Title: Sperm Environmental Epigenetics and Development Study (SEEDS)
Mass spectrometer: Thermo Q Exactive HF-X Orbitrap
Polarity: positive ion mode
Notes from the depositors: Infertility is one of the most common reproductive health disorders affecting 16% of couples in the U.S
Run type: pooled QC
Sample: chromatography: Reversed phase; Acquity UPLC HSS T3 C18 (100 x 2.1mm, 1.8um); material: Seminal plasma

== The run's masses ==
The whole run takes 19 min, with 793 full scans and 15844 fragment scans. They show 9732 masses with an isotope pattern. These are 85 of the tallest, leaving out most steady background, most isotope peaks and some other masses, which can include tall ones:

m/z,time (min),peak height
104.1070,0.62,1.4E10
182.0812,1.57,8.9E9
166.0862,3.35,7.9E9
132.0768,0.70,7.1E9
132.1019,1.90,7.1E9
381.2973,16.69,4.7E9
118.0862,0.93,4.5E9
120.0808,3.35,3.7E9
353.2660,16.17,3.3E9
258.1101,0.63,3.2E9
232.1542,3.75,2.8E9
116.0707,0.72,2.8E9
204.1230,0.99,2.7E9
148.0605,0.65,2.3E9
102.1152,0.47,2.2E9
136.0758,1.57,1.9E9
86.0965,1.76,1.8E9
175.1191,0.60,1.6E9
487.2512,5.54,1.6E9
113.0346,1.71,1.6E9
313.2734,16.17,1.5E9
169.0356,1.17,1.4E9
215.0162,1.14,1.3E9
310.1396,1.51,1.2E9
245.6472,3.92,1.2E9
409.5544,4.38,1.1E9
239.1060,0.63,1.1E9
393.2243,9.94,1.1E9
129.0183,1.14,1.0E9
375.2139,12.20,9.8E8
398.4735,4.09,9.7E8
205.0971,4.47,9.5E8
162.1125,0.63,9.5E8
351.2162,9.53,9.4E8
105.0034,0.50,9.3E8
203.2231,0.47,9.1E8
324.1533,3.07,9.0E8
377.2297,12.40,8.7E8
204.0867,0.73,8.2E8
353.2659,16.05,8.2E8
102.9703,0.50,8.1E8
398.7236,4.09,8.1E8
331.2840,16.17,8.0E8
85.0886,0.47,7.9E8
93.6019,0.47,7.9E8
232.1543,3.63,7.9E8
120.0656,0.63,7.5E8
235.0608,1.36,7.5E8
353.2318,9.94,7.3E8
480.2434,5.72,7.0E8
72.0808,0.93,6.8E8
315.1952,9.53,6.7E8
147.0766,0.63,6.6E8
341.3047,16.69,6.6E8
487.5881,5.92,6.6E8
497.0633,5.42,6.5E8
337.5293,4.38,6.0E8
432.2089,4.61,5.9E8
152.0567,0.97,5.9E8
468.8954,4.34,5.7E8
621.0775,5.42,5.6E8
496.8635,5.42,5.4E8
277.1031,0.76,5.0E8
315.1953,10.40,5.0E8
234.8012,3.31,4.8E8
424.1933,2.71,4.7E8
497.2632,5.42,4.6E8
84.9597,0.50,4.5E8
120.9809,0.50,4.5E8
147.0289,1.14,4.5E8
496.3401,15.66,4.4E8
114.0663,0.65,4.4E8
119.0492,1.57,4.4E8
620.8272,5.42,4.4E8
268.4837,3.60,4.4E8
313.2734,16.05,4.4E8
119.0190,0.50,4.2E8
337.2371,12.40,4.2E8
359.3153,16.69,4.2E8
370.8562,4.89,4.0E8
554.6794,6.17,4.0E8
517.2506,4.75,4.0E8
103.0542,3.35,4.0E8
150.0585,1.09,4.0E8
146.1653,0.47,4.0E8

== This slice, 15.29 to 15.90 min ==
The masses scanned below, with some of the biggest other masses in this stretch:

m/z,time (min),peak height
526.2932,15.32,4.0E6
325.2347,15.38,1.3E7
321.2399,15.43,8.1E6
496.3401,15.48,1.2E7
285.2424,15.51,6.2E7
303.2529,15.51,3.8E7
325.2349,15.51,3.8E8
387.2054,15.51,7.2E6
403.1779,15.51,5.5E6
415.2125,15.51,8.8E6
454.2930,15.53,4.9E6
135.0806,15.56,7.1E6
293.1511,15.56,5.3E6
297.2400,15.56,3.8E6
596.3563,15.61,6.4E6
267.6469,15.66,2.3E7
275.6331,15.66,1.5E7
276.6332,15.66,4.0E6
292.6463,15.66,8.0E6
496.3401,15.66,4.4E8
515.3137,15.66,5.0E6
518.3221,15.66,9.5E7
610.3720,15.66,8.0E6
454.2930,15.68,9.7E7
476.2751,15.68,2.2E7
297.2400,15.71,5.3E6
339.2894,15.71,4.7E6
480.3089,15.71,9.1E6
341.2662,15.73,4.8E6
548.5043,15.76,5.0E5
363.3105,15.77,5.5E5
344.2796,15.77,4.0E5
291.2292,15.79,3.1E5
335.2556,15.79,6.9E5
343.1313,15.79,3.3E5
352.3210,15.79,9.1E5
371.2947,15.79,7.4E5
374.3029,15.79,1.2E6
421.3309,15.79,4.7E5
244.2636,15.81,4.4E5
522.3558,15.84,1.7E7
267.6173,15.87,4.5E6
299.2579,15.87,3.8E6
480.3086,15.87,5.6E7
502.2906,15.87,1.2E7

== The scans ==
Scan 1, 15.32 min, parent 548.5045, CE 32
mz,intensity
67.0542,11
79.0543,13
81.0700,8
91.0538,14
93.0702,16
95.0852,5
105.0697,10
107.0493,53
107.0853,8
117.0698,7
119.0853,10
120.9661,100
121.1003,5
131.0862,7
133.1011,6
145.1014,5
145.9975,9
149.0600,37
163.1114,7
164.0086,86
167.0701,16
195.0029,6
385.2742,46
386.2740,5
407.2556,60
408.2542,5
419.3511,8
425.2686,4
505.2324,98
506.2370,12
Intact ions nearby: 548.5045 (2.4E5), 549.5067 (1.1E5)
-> Ion formula C35H66NO3+; adduct and structure open. This scan alone may not settle the call. Much of the strong signal is not assigned to this ion.

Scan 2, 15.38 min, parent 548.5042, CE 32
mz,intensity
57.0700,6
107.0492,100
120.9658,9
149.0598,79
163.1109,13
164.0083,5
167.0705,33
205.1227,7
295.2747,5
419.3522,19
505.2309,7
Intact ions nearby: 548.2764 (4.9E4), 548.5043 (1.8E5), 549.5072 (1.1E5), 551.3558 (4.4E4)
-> Ion formula C35H66NO3+; adduct and structure open. Estimated probability 0.99. Likely class: Fatty Acyls.
Peak assignments:
  419.3522: C27H47O3+
  205.1227: C13H17O2+
  167.0705: C9H11O3+
  163.1109: C11H15O+
  149.0598: C9H9O2+
  107.0492: C7H7O+
  57.0700: C4H9+

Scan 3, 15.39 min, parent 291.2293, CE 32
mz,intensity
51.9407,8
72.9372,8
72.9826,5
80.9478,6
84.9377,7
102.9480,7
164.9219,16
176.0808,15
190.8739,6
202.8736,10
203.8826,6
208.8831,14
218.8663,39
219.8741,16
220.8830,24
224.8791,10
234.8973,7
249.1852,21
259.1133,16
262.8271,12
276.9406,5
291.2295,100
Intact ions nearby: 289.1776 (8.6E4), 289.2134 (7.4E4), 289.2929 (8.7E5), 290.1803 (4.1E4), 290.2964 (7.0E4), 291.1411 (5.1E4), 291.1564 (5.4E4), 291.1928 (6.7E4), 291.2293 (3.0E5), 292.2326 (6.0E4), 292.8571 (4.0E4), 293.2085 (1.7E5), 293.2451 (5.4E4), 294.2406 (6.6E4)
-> Ion formula C17H32NaO2+; adduct and structure open. This ion alone may not settle the call.

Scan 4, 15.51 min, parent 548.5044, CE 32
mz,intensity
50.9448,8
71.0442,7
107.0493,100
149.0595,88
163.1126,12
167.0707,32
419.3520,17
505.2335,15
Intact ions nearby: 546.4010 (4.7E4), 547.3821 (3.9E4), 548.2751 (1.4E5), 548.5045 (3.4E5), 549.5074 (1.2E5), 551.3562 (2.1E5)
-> Likely Irganox 1076, CCCCCCCCCCCCCCCCCCOC(=O)CCc1cc(C(C)(C)C)c(O)c(C(C)(C)C)c1 or a close isomer (C35H62O3, [M+NH4]+). Estimated probability 0.80. Likely class: Fatty Acyls.
Peak assignments:
  419.3520: C27H47O3+
  167.0707: C9H11O3+
  163.1126: C11H15O+
  149.0595: C9H9O2+
  107.0493: C7H7O+

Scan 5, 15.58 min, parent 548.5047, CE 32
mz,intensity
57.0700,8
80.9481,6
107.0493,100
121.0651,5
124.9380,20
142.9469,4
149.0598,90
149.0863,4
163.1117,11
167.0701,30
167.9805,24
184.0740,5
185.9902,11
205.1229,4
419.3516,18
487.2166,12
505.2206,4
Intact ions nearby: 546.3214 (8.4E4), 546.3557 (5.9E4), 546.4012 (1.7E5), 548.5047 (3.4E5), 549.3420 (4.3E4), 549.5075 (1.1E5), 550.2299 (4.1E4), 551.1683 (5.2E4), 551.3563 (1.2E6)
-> Likely Irganox 1076, CCCCCCCCCCCCCCCCCCOC(=O)CCc1cc(C(C)(C)C)c(O)c(C(C)(C)C)c1 or a close isomer (C35H62O3, [M+NH4]+). Estimated probability 0.80. Likely class: Fatty Acyls.
Peak assignments:
  419.3516: C27H47O3+
  205.1229: C13H17O2+
  167.0701: C9H11O3+
  163.1117: C11H15O+
  149.0598: C9H9O2+
  121.0651: C8H9O+
  107.0493: C7H7O+
  57.0700: C4H9+

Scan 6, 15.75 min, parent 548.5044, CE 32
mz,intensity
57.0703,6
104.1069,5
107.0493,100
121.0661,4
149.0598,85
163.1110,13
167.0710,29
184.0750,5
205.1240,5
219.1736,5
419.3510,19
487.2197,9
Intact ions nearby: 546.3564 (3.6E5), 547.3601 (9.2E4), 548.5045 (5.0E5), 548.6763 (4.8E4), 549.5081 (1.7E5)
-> Likely Irganox 1076, CCCCCCCCCCCCCCCCCCOC(=O)CCc1cc(C(C)(C)C)c(O)c(C(C)(C)C)c1 or a close isomer (C35H62O3, [M+NH4]+). Estimated probability 0.82.
Peak assignments:
  419.3510: C27H47O3+
  219.1736: C15H23O+
  167.0710: C9H11O3+
  163.1110: C11H15O+
  149.0598: C9H9O2+
  107.0493: C7H7O+
  57.0703: C4H9+

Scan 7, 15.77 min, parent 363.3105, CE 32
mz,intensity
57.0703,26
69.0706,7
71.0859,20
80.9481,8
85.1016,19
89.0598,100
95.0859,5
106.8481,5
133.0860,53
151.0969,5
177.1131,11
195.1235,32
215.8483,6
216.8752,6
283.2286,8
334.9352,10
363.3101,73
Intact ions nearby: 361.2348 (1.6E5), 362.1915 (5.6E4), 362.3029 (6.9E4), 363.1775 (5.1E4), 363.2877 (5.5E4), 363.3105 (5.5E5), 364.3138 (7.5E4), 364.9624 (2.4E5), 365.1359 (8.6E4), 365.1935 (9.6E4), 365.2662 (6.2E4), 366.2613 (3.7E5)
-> Tentative: 3,6,9,12-Tetraoxatetracosan-1-ol (C20H42O5, [M+H]+), CCCCCCCCCCCCOCCOCCOCCOCCO, or a close isomer. Branching and double-bond position are not determined by this spectrum.
Peak assignments:
  363.3101: C20H43O5+ precursor
  195.1235: C8H19O5+
  151.0969: C6H15O4+
  85.1016: C6H13+
  71.0859: C5H11+
  69.0706: C5H9+
  57.0703: C4H9+

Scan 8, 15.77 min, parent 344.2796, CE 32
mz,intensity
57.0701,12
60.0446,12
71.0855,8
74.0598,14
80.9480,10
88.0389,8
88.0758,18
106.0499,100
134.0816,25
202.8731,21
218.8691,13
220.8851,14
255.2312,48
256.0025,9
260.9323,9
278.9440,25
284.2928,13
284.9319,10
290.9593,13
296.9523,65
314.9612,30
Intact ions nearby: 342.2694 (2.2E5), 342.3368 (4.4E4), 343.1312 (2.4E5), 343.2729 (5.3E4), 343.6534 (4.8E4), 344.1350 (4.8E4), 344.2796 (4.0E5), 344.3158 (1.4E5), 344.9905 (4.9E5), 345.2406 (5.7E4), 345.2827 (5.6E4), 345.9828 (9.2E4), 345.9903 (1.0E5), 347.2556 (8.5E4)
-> Ion formula C19H38NO4+; adduct and structure open. Estimated probability 1.00. Likely class: Carboxylic acids and derivatives.
Peak assignments:
  255.2312: C16H31O2+ (loss of C3H7NO2)
  134.0816: C5H12NO3+
  106.0499: C3H8NO3+
  88.0758: C4H10NO+
  88.0389: C3H6NO2+
  74.0598: C3H8NO+
  71.0855: C5H11+
  60.0446: C2H6NO+
  57.0701: C4H9+

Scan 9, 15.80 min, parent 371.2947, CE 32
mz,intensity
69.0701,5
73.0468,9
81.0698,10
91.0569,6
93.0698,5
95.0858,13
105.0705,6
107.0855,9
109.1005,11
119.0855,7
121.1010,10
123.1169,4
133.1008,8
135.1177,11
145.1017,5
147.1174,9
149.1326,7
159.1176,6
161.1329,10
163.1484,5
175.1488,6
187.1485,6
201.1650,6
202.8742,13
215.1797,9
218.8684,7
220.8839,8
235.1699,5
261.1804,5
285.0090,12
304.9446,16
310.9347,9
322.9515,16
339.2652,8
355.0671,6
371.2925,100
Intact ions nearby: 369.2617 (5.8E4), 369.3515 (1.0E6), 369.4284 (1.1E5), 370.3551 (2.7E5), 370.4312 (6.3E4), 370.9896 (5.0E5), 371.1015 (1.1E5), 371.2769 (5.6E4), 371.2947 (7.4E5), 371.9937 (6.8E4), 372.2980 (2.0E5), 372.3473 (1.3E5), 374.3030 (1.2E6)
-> Tentative composition C25H39O2+. Estimated probability 0.65.
Peak assignments:
  371.2925: C25H39O2+ precursor
  235.1699: C15H23O2+
  215.1797: C16H23+
  187.1485: C14H19+
  175.1488: C13H19+
  163.1484: C12H19+
  161.1329: C12H17+
  159.1176: C12H15+
  149.1326: C11H17+
  147.1174: C11H15+
  145.1017: C11H13+
  135.1177: C10H15+
  133.1008: C10H13+
  123.1169: C9H15+
  121.1010: C9H13+
  119.0855: C9H11+
  109.1005: C8H13+
  107.0855: C8H11+
  105.0705: C8H9+
  95.0858: C7H11+
  93.0698: C7H9+
  81.0698: C6H9+
  69.0701: C5H9+

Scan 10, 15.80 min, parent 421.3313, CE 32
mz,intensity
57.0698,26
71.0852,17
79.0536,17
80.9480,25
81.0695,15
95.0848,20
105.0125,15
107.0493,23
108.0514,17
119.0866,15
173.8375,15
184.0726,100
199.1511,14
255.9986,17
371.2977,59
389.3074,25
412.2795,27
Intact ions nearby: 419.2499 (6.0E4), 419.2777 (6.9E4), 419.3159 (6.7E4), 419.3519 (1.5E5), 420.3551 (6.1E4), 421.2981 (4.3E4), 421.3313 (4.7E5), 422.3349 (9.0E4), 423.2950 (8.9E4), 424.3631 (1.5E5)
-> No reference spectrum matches. No formula scored well. Small ions: 107.0493 C7H7O+, 81.0695 C6H9+, 71.0852 C5H11+, 57.0698 C4H9+.

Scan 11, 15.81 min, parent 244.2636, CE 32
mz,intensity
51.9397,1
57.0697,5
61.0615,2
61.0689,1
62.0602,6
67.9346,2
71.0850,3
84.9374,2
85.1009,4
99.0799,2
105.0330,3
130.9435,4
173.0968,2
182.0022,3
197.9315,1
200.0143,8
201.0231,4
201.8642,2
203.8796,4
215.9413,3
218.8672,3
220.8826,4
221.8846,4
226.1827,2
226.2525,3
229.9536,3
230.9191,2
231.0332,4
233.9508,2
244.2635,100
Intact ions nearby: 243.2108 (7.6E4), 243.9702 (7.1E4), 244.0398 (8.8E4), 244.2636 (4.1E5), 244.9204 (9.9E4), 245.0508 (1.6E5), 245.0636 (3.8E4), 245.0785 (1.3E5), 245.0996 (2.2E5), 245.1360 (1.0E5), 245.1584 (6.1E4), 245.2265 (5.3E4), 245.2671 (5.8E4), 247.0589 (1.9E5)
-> C15H34NO+; most likely C15H33NO as [M+H]+. No structure assigned.

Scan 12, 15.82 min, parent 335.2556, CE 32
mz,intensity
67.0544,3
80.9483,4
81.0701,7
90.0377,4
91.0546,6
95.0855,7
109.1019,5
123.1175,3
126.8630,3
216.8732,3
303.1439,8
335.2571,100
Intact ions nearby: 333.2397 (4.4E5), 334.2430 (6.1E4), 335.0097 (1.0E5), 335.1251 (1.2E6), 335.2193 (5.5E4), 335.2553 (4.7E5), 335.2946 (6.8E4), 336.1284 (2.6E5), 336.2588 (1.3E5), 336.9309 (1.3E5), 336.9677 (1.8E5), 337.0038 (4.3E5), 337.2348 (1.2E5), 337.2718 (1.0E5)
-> Tentative composition C21H35O3+. Estimated probability 0.63. The spectrum may be mixed.
Peak assignments:
  335.2571: C21H35O3+ precursor
  123.1175: C9H15+
  109.1019: C8H13+
  95.0855: C7H11+
  91.0546: C7H7+
  81.0701: C6H9+
  67.0544: C5H7+

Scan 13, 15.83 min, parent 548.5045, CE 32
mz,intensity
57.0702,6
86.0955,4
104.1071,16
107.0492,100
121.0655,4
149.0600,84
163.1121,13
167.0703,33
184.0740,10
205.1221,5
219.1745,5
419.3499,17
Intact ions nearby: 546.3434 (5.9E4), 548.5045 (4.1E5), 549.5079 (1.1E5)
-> Likely Irganox 1076, CCCCCCCCCCCCCCCCCCOC(=O)CCc1cc(C(C)(C)C)c(O)c(C(C)(C)C)c1 or a close isomer (C35H62O3, [M+NH4]+). Estimated probability 0.82. Likely class: Fatty Acyls.
Peak assignments:
  219.1745: C15H23O+
  205.1221: C13H17O2+
  167.0703: C9H11O3+
  163.1121: C11H15O+
  149.0600: C9H9O2+
  121.0655: C8H9O+
  107.0492: C7H7O+
  57.0702: C4H9+

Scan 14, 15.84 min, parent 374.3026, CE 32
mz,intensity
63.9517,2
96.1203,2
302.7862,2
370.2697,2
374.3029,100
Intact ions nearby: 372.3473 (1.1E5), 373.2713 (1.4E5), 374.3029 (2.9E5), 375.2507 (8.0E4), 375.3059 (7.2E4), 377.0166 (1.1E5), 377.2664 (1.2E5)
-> Ion formula C22H41NNaO2+; adduct and structure open. This ion alone may not settle the call.

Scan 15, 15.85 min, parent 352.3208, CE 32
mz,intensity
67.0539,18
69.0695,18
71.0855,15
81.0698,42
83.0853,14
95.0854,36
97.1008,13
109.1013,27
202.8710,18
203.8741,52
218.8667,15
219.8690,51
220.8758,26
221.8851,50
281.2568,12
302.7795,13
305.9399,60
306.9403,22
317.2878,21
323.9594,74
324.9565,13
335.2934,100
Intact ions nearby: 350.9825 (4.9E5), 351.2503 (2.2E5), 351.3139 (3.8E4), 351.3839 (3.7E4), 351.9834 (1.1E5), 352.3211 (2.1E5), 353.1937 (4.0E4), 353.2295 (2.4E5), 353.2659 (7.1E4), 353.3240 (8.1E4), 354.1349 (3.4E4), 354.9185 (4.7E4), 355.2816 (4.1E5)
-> Ion formula C22H42NO2+; adduct and structure open.

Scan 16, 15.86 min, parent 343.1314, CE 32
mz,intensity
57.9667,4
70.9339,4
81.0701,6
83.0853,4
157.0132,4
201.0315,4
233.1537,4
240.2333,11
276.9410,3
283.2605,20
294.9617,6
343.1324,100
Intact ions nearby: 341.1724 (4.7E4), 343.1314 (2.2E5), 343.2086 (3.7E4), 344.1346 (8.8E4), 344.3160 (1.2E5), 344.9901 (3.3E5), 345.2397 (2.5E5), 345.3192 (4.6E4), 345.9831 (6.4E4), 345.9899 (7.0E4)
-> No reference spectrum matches. No formula scored well. Small ions: 157.0132 C6H5O5+, 83.0853 C6H11+, 81.0701 C6H9+.

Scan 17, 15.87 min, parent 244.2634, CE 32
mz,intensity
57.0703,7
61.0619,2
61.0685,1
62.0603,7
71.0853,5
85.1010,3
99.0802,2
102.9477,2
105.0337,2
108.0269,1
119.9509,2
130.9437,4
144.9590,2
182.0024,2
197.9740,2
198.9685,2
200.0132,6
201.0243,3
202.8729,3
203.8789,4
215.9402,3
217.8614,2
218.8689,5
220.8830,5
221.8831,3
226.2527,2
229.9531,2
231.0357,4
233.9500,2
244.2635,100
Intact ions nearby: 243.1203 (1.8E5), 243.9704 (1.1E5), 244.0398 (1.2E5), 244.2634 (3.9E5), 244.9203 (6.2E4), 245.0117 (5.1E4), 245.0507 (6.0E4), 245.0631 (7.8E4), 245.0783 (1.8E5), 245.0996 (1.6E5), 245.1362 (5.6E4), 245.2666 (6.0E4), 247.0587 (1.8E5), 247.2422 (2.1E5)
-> C15H34NO+; most likely C15H33NO as [M+H]+. No structure assigned.

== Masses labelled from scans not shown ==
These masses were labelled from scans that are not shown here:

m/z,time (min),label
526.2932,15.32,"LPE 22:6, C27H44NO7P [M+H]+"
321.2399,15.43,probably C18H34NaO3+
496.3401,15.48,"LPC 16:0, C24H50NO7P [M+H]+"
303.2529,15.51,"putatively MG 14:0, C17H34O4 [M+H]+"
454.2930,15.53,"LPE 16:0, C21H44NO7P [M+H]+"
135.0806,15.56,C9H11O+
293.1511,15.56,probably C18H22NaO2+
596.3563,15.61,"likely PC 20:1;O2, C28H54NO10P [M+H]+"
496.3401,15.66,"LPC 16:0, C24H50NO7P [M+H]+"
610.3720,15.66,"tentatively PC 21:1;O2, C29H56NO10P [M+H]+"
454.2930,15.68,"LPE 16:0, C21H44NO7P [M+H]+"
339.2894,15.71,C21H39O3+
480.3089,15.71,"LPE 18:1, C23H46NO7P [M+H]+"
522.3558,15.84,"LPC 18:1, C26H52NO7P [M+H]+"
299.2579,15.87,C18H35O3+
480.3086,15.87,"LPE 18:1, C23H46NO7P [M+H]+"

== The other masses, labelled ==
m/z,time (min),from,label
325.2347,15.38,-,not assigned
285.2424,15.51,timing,probably [M+H-H2O]+ of the molecule that gives 303.2529 (putatively MG 14:0)
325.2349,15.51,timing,probably [M+Na]+ of the molecule that gives 303.2529 (putatively MG 14:0)
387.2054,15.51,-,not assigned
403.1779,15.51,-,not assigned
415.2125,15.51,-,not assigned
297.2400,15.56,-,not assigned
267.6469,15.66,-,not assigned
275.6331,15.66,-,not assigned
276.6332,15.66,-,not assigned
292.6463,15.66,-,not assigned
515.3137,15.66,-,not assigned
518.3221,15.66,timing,probably [M+Na]+ of the molecule that gives 496.3401 (LPC 16:0)
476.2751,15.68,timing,probably [M+Na]+ of the molecule that gives 454.2930 (LPE 16:0)
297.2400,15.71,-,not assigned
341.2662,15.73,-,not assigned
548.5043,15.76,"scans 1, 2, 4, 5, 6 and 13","likely Irganox 1076 or an isomer, C35H62O3 [M+NH4]+, usually a lab contaminant"
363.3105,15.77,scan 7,"tentatively 3,6,9,12-Tetraoxatetracosan-1-ol or an isomer, C20H42O5 [M+H]+, usually a lab contaminant"
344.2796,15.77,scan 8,C19H38NO4+
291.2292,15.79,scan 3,probably C17H32NaO2+
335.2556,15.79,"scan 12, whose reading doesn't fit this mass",not assigned
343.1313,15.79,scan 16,not assigned
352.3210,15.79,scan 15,probably C22H42NO2+
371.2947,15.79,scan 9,tentatively C25H39O2+
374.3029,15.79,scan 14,probably C22H41NNaO2+
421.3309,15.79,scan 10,not assigned
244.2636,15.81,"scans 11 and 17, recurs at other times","probably C15H33NO [M+H]+ (perhaps background, or a peak's tail)"
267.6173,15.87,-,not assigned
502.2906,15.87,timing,probably [M+Na]+ of the molecule that gives 480.3086 (LPE 18:1)

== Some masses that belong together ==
- At 15.51 min, 3 masses probably come from one molecule, putatively MG 14:0 (C17H34O4): 303.2529 [M+H]+, 325.2349 [M+Na]+ and 285.2424 [M+H-H2O]+.
- At 15.66 min, 2 masses probably come from one molecule, LPC 16:0 (C24H50NO7P): 496.3401 [M+H]+ and 518.3221 [M+Na]+.
- At 15.68 min, 2 masses probably come from one molecule, LPE 16:0 (C21H44NO7P): 454.2930 [M+H]+ and 476.2751 [M+Na]+.
- At 15.87 min, 2 masses probably come from one molecule, LPE 18:1 (C23H46NO7P): 480.3086 [M+H]+ and 502.2906 [M+Na]+.